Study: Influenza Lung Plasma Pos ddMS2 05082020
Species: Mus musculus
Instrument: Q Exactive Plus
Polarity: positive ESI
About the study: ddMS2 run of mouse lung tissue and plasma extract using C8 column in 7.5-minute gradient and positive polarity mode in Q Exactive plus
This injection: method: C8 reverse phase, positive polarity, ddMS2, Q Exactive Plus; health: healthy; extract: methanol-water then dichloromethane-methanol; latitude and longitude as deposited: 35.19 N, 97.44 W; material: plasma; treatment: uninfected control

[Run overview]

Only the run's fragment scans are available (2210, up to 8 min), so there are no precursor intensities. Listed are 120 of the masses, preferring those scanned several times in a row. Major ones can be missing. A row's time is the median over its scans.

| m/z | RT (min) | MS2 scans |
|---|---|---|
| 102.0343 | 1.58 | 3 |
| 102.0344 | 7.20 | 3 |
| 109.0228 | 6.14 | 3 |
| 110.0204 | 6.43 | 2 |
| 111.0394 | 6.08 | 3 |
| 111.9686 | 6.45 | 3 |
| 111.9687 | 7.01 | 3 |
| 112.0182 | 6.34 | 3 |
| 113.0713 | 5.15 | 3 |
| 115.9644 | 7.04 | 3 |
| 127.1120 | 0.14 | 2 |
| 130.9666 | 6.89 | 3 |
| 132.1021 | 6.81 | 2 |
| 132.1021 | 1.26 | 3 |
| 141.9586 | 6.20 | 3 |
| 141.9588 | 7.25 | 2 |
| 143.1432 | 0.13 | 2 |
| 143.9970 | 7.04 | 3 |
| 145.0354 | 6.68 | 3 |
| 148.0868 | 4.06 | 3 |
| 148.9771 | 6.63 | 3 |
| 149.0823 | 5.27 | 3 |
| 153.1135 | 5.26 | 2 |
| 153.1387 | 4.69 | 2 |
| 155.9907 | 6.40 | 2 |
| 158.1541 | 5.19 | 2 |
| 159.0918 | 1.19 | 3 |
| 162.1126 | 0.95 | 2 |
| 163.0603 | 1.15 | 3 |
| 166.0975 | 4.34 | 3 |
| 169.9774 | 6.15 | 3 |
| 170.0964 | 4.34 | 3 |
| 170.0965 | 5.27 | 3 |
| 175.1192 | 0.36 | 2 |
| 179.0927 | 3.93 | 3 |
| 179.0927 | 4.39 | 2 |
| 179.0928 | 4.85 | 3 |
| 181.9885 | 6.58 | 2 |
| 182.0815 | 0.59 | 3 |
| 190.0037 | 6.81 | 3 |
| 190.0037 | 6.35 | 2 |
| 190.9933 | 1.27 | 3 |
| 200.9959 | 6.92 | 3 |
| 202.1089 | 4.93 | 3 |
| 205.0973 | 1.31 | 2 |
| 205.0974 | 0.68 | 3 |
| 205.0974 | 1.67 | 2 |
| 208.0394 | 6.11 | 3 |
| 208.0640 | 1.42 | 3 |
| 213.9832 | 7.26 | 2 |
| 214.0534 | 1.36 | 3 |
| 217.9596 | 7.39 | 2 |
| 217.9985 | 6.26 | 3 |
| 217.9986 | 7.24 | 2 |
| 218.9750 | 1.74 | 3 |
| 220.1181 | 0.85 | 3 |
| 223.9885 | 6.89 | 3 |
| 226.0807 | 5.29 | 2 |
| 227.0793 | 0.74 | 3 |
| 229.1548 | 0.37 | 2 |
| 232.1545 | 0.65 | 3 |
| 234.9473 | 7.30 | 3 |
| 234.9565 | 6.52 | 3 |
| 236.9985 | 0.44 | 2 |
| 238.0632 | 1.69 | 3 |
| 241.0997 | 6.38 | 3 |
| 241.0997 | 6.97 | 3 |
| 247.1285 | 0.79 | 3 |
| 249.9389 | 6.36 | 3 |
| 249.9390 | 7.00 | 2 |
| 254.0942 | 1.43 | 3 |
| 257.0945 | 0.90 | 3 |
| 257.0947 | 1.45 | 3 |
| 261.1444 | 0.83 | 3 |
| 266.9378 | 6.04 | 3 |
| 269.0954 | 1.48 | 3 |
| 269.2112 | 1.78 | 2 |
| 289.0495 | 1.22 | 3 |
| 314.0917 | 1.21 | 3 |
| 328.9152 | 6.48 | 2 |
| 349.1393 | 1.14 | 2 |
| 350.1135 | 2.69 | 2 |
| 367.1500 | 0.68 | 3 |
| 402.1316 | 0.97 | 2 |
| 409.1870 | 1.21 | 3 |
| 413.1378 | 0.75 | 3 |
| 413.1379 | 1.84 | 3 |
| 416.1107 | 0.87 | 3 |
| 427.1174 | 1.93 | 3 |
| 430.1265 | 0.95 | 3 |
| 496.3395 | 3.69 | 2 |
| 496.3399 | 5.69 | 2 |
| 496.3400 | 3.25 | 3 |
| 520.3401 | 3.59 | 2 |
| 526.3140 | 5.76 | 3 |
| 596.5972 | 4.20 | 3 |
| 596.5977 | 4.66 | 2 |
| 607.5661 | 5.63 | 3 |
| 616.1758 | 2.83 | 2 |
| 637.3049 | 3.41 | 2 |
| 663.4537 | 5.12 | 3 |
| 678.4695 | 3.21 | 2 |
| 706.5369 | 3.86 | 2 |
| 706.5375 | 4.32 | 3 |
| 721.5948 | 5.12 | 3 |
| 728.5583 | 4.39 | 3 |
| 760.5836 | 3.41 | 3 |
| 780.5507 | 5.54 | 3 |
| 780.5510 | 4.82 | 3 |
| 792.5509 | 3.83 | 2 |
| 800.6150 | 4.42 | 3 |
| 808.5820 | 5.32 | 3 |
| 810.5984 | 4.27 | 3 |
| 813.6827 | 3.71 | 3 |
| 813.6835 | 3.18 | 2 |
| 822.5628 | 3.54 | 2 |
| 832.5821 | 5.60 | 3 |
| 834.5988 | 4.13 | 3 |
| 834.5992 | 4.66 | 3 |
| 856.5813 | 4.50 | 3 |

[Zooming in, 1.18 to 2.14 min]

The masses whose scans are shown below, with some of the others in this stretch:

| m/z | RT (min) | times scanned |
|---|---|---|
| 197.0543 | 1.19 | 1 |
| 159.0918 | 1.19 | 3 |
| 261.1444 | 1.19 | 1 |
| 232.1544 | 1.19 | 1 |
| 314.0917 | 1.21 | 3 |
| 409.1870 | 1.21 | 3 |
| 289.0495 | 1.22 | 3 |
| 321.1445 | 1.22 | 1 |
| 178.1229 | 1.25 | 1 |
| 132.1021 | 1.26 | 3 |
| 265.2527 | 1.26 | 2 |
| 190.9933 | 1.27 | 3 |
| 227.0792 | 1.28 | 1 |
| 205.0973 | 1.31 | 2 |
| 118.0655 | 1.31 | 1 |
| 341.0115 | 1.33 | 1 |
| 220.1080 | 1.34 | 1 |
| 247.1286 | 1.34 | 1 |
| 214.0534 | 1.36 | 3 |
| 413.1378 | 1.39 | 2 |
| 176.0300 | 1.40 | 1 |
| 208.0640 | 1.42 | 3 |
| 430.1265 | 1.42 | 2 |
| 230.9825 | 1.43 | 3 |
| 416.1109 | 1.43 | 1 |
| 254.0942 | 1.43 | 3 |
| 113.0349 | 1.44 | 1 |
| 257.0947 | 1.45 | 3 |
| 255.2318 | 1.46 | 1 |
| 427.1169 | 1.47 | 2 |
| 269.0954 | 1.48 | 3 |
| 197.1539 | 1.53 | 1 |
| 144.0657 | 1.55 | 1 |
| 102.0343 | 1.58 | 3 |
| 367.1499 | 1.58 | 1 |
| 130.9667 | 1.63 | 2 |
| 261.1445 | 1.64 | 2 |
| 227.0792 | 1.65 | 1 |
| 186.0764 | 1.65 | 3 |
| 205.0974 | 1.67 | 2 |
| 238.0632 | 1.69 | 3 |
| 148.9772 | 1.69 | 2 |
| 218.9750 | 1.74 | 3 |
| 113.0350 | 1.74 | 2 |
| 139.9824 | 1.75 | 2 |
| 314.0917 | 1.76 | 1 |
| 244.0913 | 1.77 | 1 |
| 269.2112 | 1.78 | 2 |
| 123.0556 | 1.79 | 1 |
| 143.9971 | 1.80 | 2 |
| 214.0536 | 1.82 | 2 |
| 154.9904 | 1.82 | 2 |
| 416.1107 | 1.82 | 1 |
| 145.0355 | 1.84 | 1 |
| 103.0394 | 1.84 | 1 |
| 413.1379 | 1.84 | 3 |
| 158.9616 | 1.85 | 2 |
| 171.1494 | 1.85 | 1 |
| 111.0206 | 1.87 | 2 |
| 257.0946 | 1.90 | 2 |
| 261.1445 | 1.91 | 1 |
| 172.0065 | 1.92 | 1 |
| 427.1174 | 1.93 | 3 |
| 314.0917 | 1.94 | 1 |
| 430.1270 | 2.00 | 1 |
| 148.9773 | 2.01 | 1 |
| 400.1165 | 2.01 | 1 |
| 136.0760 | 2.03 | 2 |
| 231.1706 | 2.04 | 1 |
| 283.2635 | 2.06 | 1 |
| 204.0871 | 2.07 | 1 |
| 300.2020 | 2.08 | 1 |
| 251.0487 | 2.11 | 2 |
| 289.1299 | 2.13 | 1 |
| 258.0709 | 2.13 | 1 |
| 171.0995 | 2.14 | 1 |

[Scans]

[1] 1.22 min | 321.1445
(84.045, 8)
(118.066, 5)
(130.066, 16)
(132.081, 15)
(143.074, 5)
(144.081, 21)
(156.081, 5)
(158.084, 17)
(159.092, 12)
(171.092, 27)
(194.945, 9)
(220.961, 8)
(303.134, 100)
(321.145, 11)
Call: Precursor loses C6H10O5 to 159.092. Fragments with one fitting formula: 171.092 C11H11N2+, 159.092 C10H11N2+, 144.081 C10H10N+, 132.081 C9H10N+, 130.066 C9H8N+, 84.045 C4H6NO+. Commonly read as 130.066 (indole methylene), though other structures fit. Formula: undetermined. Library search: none.

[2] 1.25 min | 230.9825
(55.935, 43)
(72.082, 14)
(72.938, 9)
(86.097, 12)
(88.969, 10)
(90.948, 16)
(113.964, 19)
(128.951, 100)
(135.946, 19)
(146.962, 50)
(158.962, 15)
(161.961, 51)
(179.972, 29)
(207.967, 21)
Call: Likely inorganic or metal-containing ion. Estimated probability 0.80.

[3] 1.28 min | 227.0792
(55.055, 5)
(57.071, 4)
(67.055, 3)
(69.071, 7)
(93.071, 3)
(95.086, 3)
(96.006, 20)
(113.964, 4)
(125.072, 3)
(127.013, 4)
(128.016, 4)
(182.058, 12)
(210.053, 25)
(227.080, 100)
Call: [M+Na]+ of C11H12N2O2, probably Tryptophan, NC(Cc1c[nH]c2ccccc12)C(=O)O. Estimated probability 0.74.
Peak assignments: 227.080: C11H12N2NaO2+ precursor; 210.053: C11H9NNaO2+ (loss of NH3); 182.058: C10H9NNaO+ (loss of CH3NO); 125.072: C6H9N2O+; 96.006: C2H3NNaO2+; 95.086: C7H11+; 93.071: C7H9+; 69.071: C5H9+; 67.055: C5H7+; 57.071: C4H9+; 55.055: C4H7+
Ranked candidates for C11H12N2O2 [M+Na]+: 0.74 Tryptophan, NC(Cc1c[nH]c2ccccc12)C(=O)O; 0.26 something else

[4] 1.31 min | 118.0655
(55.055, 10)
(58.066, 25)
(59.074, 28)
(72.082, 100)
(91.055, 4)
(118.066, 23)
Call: Ion formula probably C8H8N+.

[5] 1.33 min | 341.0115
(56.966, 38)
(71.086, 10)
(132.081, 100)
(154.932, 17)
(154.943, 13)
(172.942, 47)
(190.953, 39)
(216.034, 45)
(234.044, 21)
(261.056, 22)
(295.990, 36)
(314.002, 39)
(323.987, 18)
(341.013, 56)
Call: Precursor loses NH3 to 323.987, HCN to 314.002, SO3 to 261.056. Fragments with one fitting formula: 132.081 C9H10N+, 71.086 C5H11+. Formula: undetermined. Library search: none.

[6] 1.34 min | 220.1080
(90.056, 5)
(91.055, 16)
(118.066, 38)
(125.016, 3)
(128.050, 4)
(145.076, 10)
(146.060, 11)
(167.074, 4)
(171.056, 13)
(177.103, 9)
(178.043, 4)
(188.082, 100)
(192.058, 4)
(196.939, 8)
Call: Ion C11H14N3O2+, likely [M+H]+ of C11H13N3O2; structure open. Estimated probability 0.96.
Peak assignments: 188.082: C10H10N3O+ (loss of CH4O); 177.103: C10H13N2O+ (loss of HNCO); 171.056: C10H7N2O+; 146.060: C9H8NO+ (loss of C2H6N2O); 145.076: C9H9N2+ (loss of C2H5NO2); 118.066: C8H8N+; 91.055: C7H7+; 90.056: C3H8NO2+

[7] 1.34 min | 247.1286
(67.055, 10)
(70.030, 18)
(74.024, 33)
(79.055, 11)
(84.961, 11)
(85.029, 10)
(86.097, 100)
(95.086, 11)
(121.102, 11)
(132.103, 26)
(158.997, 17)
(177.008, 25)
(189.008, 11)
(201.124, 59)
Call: Ion C10H19N2O5+, likely [M+H]+ of C10H18N2O5; structure open. Estimated probability 0.99.
Peak assignments: 201.124: C9H17N2O3+ (loss of CH2O2); 132.103: C6H14NO2+; 121.102: C9H13+; 95.086: C7H11+; 86.097: C5H12N+; 85.029: C4H5O2+; 79.055: C6H7+; 74.024: C2H4NO2+; 70.030: C3H4NO+; 67.055: C5H7+
Ranked candidates for C10H18N2O5 [M+H]+: 0.10 Asp-Ile, CCC(C)C(NC(=O)C(N)CC(=O)O)C(=O)O; 0.06 beta-Aspartylleucine, CC(C)CC(NC(=O)CC(N)C(=O)O)C(=O)O; 0.05 Leu-Asp, CC(C)CC(N)C(=O)NC(CC(=O)O)C(=O)O; 0.04 beta-Asp-Ile, CCC(C)C(NC(=O)CC(N)C(=O)O)C(=O)O; 0.03 aspartylleucine, CC(C)CC(NC(=O)C(N)CC(=O)O)C(=O)O; 0.72 something else

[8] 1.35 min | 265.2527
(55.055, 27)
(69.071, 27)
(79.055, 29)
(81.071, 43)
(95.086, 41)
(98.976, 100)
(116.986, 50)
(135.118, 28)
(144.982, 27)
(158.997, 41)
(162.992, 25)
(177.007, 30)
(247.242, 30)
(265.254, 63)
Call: The ion is C18H33O+. Estimated probability 0.96.
Peak assignments: 265.254: C18H33O+ precursor; 247.242: C18H31+ (loss of H2O); 135.118: C10H15+; 95.086: C7H11+; 81.071: C6H9+; 79.055: C6H7+; 69.071: C5H9+; 55.055: C4H7+

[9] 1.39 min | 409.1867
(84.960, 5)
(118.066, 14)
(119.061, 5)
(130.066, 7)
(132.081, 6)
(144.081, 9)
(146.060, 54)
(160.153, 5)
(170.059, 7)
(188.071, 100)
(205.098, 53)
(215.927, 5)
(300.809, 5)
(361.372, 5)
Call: Comes out with scan 3, and together they fit one molecule, C11H12N2O2, as [M+Na]+ there and [2M+H]+ here. The ion is then C22H25N4O4+.
Peak assignments: 205.098: C11H13N2O2+; 188.071: C11H10NO2+; 146.060: C9H8NO+; 144.081: C10H10N+; 132.081: C9H10N+; 130.066: C9H8N+; 119.061: C7H7N2+; 118.066: C8H8N+

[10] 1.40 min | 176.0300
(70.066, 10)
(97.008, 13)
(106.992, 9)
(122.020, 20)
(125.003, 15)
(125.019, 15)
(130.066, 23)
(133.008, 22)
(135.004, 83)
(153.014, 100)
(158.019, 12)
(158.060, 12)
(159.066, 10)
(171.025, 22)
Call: Likely inorganic or metal-containing ion. This scan alone may not settle the call. Estimated probability 0.78.

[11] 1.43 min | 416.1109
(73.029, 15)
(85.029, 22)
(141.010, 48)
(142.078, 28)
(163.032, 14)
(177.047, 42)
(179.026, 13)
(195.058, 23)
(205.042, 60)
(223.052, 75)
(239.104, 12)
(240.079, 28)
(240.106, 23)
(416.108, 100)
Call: Precursor loses C6H8O6 to 240.079. Ranked ion formulas (unconfirmed): C17H23NO9P+, score 0.75. Assuming C17H23NO9P+: assigned ions: 240.079 C11H15NO3P+, 223.052 C11H12O3P+, 85.029 C4H5O2+, 73.029 C3H5O2+. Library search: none.

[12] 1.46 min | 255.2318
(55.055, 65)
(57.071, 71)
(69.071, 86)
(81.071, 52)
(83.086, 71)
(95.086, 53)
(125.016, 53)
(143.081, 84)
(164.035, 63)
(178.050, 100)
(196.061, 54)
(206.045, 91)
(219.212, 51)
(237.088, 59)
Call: The ion is C16H31O2+.

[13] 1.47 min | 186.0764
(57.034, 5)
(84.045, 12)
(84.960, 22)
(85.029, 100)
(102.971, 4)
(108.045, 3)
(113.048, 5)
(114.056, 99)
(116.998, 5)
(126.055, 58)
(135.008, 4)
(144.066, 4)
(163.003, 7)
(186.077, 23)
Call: The ion is C8H12NO4+. Estimated probability 0.97.
Peak assignments: 186.077: C8H12NO4+ precursor; 126.055: C6H8NO2+ (loss of C2H4O2); 114.056: C5H8NO2+ (loss of C3H4O2); 85.029: C4H5O2+; 84.045: C4H6NO+; 57.034: C3H5O+

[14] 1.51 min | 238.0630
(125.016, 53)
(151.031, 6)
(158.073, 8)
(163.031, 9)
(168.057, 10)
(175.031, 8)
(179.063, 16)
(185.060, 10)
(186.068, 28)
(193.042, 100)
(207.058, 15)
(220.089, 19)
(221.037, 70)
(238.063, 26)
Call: The ion is C12H13ClNO2+. Estimated probability 0.95.
Peak assignments: 238.063: C12H13ClNO2+ precursor; 221.037: C12H10ClO2+ (loss of NH3); 193.042: C11H10ClO+ (loss of CH3NO); 186.068: C12H10O2+•; 179.063: C11H12Cl+ (loss of CHNO2); 175.031: C11H8Cl+ (loss of CH5NO2); 168.057: C12H8O+•; 163.031: C10H8Cl+ (loss of C2H5NO2); 151.031: C9H8Cl+ (loss of C3H5NO2); 125.016: C7H6Cl+

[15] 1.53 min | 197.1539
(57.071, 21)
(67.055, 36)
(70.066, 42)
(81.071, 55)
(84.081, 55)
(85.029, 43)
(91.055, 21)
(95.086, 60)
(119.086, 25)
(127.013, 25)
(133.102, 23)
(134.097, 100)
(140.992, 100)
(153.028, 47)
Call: Fragments with one fitting formula: 95.086 C7H11+, 85.029 C4H5O2+, 81.071 C6H9+, 67.055 C5H7+, 57.071 C4H9+. Formula: undetermined. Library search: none.

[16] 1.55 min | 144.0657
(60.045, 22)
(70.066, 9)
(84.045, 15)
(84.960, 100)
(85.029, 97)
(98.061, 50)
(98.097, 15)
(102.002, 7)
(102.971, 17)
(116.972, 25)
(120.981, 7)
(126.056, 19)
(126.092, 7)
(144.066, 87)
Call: The ion is C6H10NO3+. Possibly formed in the source. Estimated probability 0.98.
Peak assignments: 144.066: C6H10NO3+ precursor; 126.056: C6H8NO2+ (loss of H2O); 98.061: C5H8NO+ (loss of CH2O2); 85.029: C4H5O2+ (loss of C2H5NO); 84.045: C4H6NO+ (loss of C2H4O2); 70.066: C4H8N+ (loss of C2H2O3); 60.045: C2H6NO+ (loss of C4H4O2)

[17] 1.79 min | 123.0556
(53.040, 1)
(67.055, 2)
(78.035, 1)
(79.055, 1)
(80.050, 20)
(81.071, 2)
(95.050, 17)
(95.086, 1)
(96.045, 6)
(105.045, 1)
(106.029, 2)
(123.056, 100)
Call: [M+H]+ of C6H6N2O; a weak lead is Nicotinamide, NC(=O)c1cccnc1 or something close to it. Estimated probability 0.67. Likely class: Pyridines and derivatives.
Peak assignments: 123.056: C6H7N2O+ precursor; 106.029: C6H4NO+ (loss of NH3); 96.045: C5H6NO+ (loss of HCN); 80.050: C5H6N+ (loss of HNCO); 67.055: C5H7+ (loss of CN2O); 53.040: C4H5+ (loss of C2H2N2O)
Ranked candidates for C6H6N2O [M+H]+: 0.48 Nicotinamide, NC(=O)c1cccnc1; 0.52 something else

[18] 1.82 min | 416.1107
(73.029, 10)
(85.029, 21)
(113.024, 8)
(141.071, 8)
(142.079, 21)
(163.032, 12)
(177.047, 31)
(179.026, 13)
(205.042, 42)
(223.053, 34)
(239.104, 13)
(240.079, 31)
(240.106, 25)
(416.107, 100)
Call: Precursor loses C6H8O6 to 240.079. Fragments with one fitting formula: 141.071 C11H9+, 113.024 C5H5O3+, 85.029 C4H5O2+, 73.029 C3H5O2+. Formula: undetermined. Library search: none.

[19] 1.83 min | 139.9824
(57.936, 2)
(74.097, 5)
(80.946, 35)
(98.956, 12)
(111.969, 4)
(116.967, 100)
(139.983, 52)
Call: Likely inorganic or metal-containing ion. Estimated probability 0.80.

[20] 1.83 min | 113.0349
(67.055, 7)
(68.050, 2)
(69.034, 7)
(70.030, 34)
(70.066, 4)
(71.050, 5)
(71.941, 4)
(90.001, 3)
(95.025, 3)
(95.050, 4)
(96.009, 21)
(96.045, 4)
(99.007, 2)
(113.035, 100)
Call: [M+H]+ of C4H4N2O2, probably Uracil, O=c1cc[nH]c(=O)[nH]1. Estimated probability 0.80. Likely class: Diazines.
Peak assignments: 113.035: C4H5N2O2+ precursor; 96.009: C4H2NO2+ (loss of NH3); 95.025: C4H3N2O+ (loss of H2O); 70.030: C3H4NO+ (loss of HNCO)
Ranked candidates for C4H4N2O2 [M+H]+: 0.80 Uracil, O=c1cc[nH]c(=O)[nH]1; 0.20 something else

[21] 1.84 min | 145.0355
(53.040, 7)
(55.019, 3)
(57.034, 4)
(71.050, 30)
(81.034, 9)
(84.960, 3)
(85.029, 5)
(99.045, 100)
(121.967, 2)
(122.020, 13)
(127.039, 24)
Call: Formula: undetermined. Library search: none.

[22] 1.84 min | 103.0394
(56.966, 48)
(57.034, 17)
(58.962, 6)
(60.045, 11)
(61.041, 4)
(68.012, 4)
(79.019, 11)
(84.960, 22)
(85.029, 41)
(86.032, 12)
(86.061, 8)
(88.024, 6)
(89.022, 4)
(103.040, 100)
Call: Ion formula probably C4H7O3+. This scan alone may not settle the call.

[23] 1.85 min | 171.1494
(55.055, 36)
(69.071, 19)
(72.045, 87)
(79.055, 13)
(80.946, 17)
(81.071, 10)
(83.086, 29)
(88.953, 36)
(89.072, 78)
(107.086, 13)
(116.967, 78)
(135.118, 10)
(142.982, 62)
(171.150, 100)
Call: Ion C9H19N2O+, likely [M+H]+ of C9H18N2O; structure open. Estimated probability 0.81.
Peak assignments: 171.150: C9H19N2O+ precursor; 107.086: C8H11+; 89.072: C3H9N2O+ (loss of C6H10); 83.086: C6H11+ (loss of C3H8N2O); 81.071: C6H9+ (loss of C3H10N2O); 79.055: C6H7+; 72.045: C3H6NO+ (loss of C6H13N); 69.071: C5H9+; 55.055: C4H7+
Ranked candidates for C9H18N2O [M+H]+: 0.13 3-Cyclohexyl-1,1-dimethylurea, CN(C)C(=O)NC1CCCCC1; 0.87 something else

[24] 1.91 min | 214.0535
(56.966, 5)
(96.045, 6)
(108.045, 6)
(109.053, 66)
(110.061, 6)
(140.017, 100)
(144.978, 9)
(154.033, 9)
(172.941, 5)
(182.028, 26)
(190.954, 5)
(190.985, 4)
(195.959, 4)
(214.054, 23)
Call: Precursor loses CH4O to 182.028. Ranked ion formulas (unconfirmed): C9H12NO3S+, score 0.83. Top candidate: [M+H]+ of C9H11NO3S. Assuming C9H12NO3S+: peaks explained: 182.028 C8H8NO2S+, 154.033 C7H8NOS+, 140.017 C6H6NOS+, 110.061 C6H8NO+, 108.045 C6H6NO+, 96.045 C5H6NO+. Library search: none.

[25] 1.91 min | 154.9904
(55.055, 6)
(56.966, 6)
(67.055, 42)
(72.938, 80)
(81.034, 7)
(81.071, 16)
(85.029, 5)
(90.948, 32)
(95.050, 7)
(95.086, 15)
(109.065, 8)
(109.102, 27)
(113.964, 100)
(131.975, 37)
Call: Likely iron adduct ion: FeC4H7N2O+. Estimated probability 0.95.

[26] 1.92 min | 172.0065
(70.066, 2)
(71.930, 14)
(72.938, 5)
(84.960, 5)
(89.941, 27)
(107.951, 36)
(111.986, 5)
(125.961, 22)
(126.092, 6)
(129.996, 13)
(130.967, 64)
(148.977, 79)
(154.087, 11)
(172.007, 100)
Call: Likely inorganic or metal-containing ion. Estimated probability 0.80.

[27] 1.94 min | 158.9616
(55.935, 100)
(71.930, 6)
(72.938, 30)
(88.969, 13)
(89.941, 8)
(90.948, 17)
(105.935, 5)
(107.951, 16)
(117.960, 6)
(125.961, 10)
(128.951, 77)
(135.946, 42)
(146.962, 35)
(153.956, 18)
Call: Likely salt cluster ion. Estimated probability 0.80.

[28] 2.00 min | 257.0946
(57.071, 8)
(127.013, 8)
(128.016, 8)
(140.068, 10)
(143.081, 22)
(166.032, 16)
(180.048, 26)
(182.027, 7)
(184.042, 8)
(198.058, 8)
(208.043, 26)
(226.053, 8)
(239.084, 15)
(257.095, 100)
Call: Likely iron adduct ion: FeC10H21N2O2+. Estimated probability 0.79.

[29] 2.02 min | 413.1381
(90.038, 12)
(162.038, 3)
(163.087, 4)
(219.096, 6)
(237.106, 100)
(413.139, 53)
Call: Ion C18H25N2O7S+, likely [M+H]+ of C18H24N2O7S; structure open. Estimated probability 0.78. Likely class: Organooxygen compounds.
Peak assignments: 413.139: C18H25N2O7S+ precursor; 237.106: C12H17N2OS+; 219.096: C12H15N2S+; 90.038: C3H8NS+
Ranked candidates for C18H24N2O7S [M+H]+: 0.28 Cc1cc(OC2OC(C(=O)O)C(O)C(O)C2O)cc(C)c1NC1=NCCCS1; 0.26 Cc1ccc(OC2OC(C(=O)O)C(O)C(O)C2O)c(C)c1NC1=NCCCS1; 0.46 something else

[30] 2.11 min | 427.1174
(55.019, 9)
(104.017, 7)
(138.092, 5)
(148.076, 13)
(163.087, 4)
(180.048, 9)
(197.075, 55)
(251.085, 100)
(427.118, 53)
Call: Ranked ion formulas (unconfirmed): C18H23N2O8S+, score 0.67. Top candidate: [M+H]+ of C18H22N2O8S. Assuming C18H23N2O8S+: peaks explained: 251.085 C12H15N2O2S+, 197.075 C9H13N2OS+, 180.048 C9H10NOS+, 148.076 C9H10NO+, 138.092 C8H12NO+, 104.017 C3H6NOS+, 55.019 C3H3O+. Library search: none.

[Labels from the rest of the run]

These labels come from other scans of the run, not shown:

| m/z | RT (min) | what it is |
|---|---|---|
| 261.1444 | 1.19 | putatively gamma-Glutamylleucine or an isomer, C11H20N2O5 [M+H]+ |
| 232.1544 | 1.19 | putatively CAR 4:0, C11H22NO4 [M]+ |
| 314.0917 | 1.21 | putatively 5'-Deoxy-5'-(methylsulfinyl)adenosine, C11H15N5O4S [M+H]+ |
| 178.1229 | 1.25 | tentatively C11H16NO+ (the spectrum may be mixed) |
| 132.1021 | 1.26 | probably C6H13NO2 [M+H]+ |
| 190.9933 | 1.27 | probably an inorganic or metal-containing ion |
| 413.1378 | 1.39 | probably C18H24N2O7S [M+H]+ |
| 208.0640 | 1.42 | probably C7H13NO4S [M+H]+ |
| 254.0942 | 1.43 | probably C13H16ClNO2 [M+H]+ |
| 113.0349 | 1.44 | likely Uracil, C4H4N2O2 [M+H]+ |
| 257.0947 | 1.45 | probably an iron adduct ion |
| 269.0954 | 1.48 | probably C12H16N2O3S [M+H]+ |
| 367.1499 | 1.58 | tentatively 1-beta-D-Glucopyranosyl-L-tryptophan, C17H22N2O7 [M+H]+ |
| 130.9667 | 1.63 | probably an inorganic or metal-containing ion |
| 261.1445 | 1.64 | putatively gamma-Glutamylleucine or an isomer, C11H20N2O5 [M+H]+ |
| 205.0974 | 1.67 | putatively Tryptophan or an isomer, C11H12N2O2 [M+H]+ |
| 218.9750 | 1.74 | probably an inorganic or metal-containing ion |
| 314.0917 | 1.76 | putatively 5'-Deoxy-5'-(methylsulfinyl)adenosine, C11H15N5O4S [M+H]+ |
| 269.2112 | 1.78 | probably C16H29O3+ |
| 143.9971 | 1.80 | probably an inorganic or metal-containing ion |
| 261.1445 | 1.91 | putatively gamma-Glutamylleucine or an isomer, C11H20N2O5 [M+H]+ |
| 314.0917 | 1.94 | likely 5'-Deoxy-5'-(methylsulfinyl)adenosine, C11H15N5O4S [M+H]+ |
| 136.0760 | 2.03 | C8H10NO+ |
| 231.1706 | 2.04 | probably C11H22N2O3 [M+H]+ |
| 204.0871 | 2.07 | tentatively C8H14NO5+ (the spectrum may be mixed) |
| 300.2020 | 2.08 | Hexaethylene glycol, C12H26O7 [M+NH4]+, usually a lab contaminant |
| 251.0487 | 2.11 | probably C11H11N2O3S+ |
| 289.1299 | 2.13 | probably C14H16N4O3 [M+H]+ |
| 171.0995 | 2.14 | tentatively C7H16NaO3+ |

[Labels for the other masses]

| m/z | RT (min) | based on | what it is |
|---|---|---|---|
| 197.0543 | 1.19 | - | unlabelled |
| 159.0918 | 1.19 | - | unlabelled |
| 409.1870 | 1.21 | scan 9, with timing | probably [2M+H]+ of the molecule that gives 227.0792 (likely Tryptophan) |
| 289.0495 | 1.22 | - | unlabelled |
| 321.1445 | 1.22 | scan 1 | unlabelled |
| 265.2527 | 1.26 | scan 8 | C18H33O+ |
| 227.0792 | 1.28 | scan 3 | likely Tryptophan, C11H12N2O2 [M+Na]+ |
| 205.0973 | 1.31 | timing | probably [M+H]+ of the molecule that gives 227.0792 (likely Tryptophan) |
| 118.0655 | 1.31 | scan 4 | tentatively C8H8N+ |
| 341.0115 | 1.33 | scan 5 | unlabelled |
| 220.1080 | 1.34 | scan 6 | probably C11H13N3O2 [M+H]+ |
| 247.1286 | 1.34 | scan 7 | probably C10H18N2O5 [M+H]+ |
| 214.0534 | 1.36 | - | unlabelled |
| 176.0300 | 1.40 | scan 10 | probably an inorganic or metal-containing ion |
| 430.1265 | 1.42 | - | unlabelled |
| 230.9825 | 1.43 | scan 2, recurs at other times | probably an inorganic or metal-containing ion (perhaps background, or a peak's tail) |
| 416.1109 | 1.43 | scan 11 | unlabelled |
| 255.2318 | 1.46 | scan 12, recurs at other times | probably C16H31O2+ (perhaps background, or a peak's tail) |
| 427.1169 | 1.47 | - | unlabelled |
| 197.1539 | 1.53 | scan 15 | unlabelled |
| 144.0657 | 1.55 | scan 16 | C6H10NO3+ |
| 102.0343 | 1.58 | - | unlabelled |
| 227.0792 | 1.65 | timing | probably [M+Na]+ of the molecule that gives 205.0974 (putatively Tryptophan or an isomer) |
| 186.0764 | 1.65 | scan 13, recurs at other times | C8H12NO4+ (perhaps background, or a peak's tail) |
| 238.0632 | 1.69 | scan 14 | C12H13ClNO2+ |
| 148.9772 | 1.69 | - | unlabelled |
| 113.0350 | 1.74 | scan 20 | likely Uracil, C4H4N2O2 [M+H]+ |
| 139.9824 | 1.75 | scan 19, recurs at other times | probably an inorganic or metal-containing ion (perhaps background, or a peak's tail) |
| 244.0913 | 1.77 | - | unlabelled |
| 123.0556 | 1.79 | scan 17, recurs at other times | tentatively Nicotinamide or an isomer, C6H6N2O [M+H]+ (perhaps background, or a peak's tail) |
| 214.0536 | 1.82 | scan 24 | unlabelled |
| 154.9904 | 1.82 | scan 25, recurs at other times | probably an iron adduct ion (perhaps background, or a peak's tail) |
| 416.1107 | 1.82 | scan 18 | unlabelled |
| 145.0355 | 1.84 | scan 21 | unlabelled |
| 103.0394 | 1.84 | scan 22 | tentatively C4H7O3+ |
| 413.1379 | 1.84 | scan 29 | probably C18H24N2O7S [M+H]+ |
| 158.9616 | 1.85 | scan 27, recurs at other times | probably a salt cluster ion (perhaps background, or a peak's tail) |
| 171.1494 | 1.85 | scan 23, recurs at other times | probably C9H18N2O [M+H]+ (perhaps background, or a peak's tail) |
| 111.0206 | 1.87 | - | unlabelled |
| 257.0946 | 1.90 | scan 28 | probably an iron adduct ion |
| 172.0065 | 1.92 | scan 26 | probably an inorganic or metal-containing ion |
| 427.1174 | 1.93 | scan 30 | unlabelled |
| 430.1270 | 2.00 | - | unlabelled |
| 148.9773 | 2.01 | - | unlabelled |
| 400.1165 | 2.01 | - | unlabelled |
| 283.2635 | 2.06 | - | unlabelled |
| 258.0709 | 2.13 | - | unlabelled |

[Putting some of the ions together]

- At 1.28 min, 3 masses probably come from one molecule, likely Tryptophan (C11H12N2O2): 227.0792 [M+Na]+, 205.0973 [M+H]+ and 409.1870 [2M+H]+.
- At 1.67 min, 2 masses probably come from one molecule, putatively Tryptophan or an isomer (C11H12N2O2): 205.0974 [M+H]+ and 227.0792 [M+Na]+.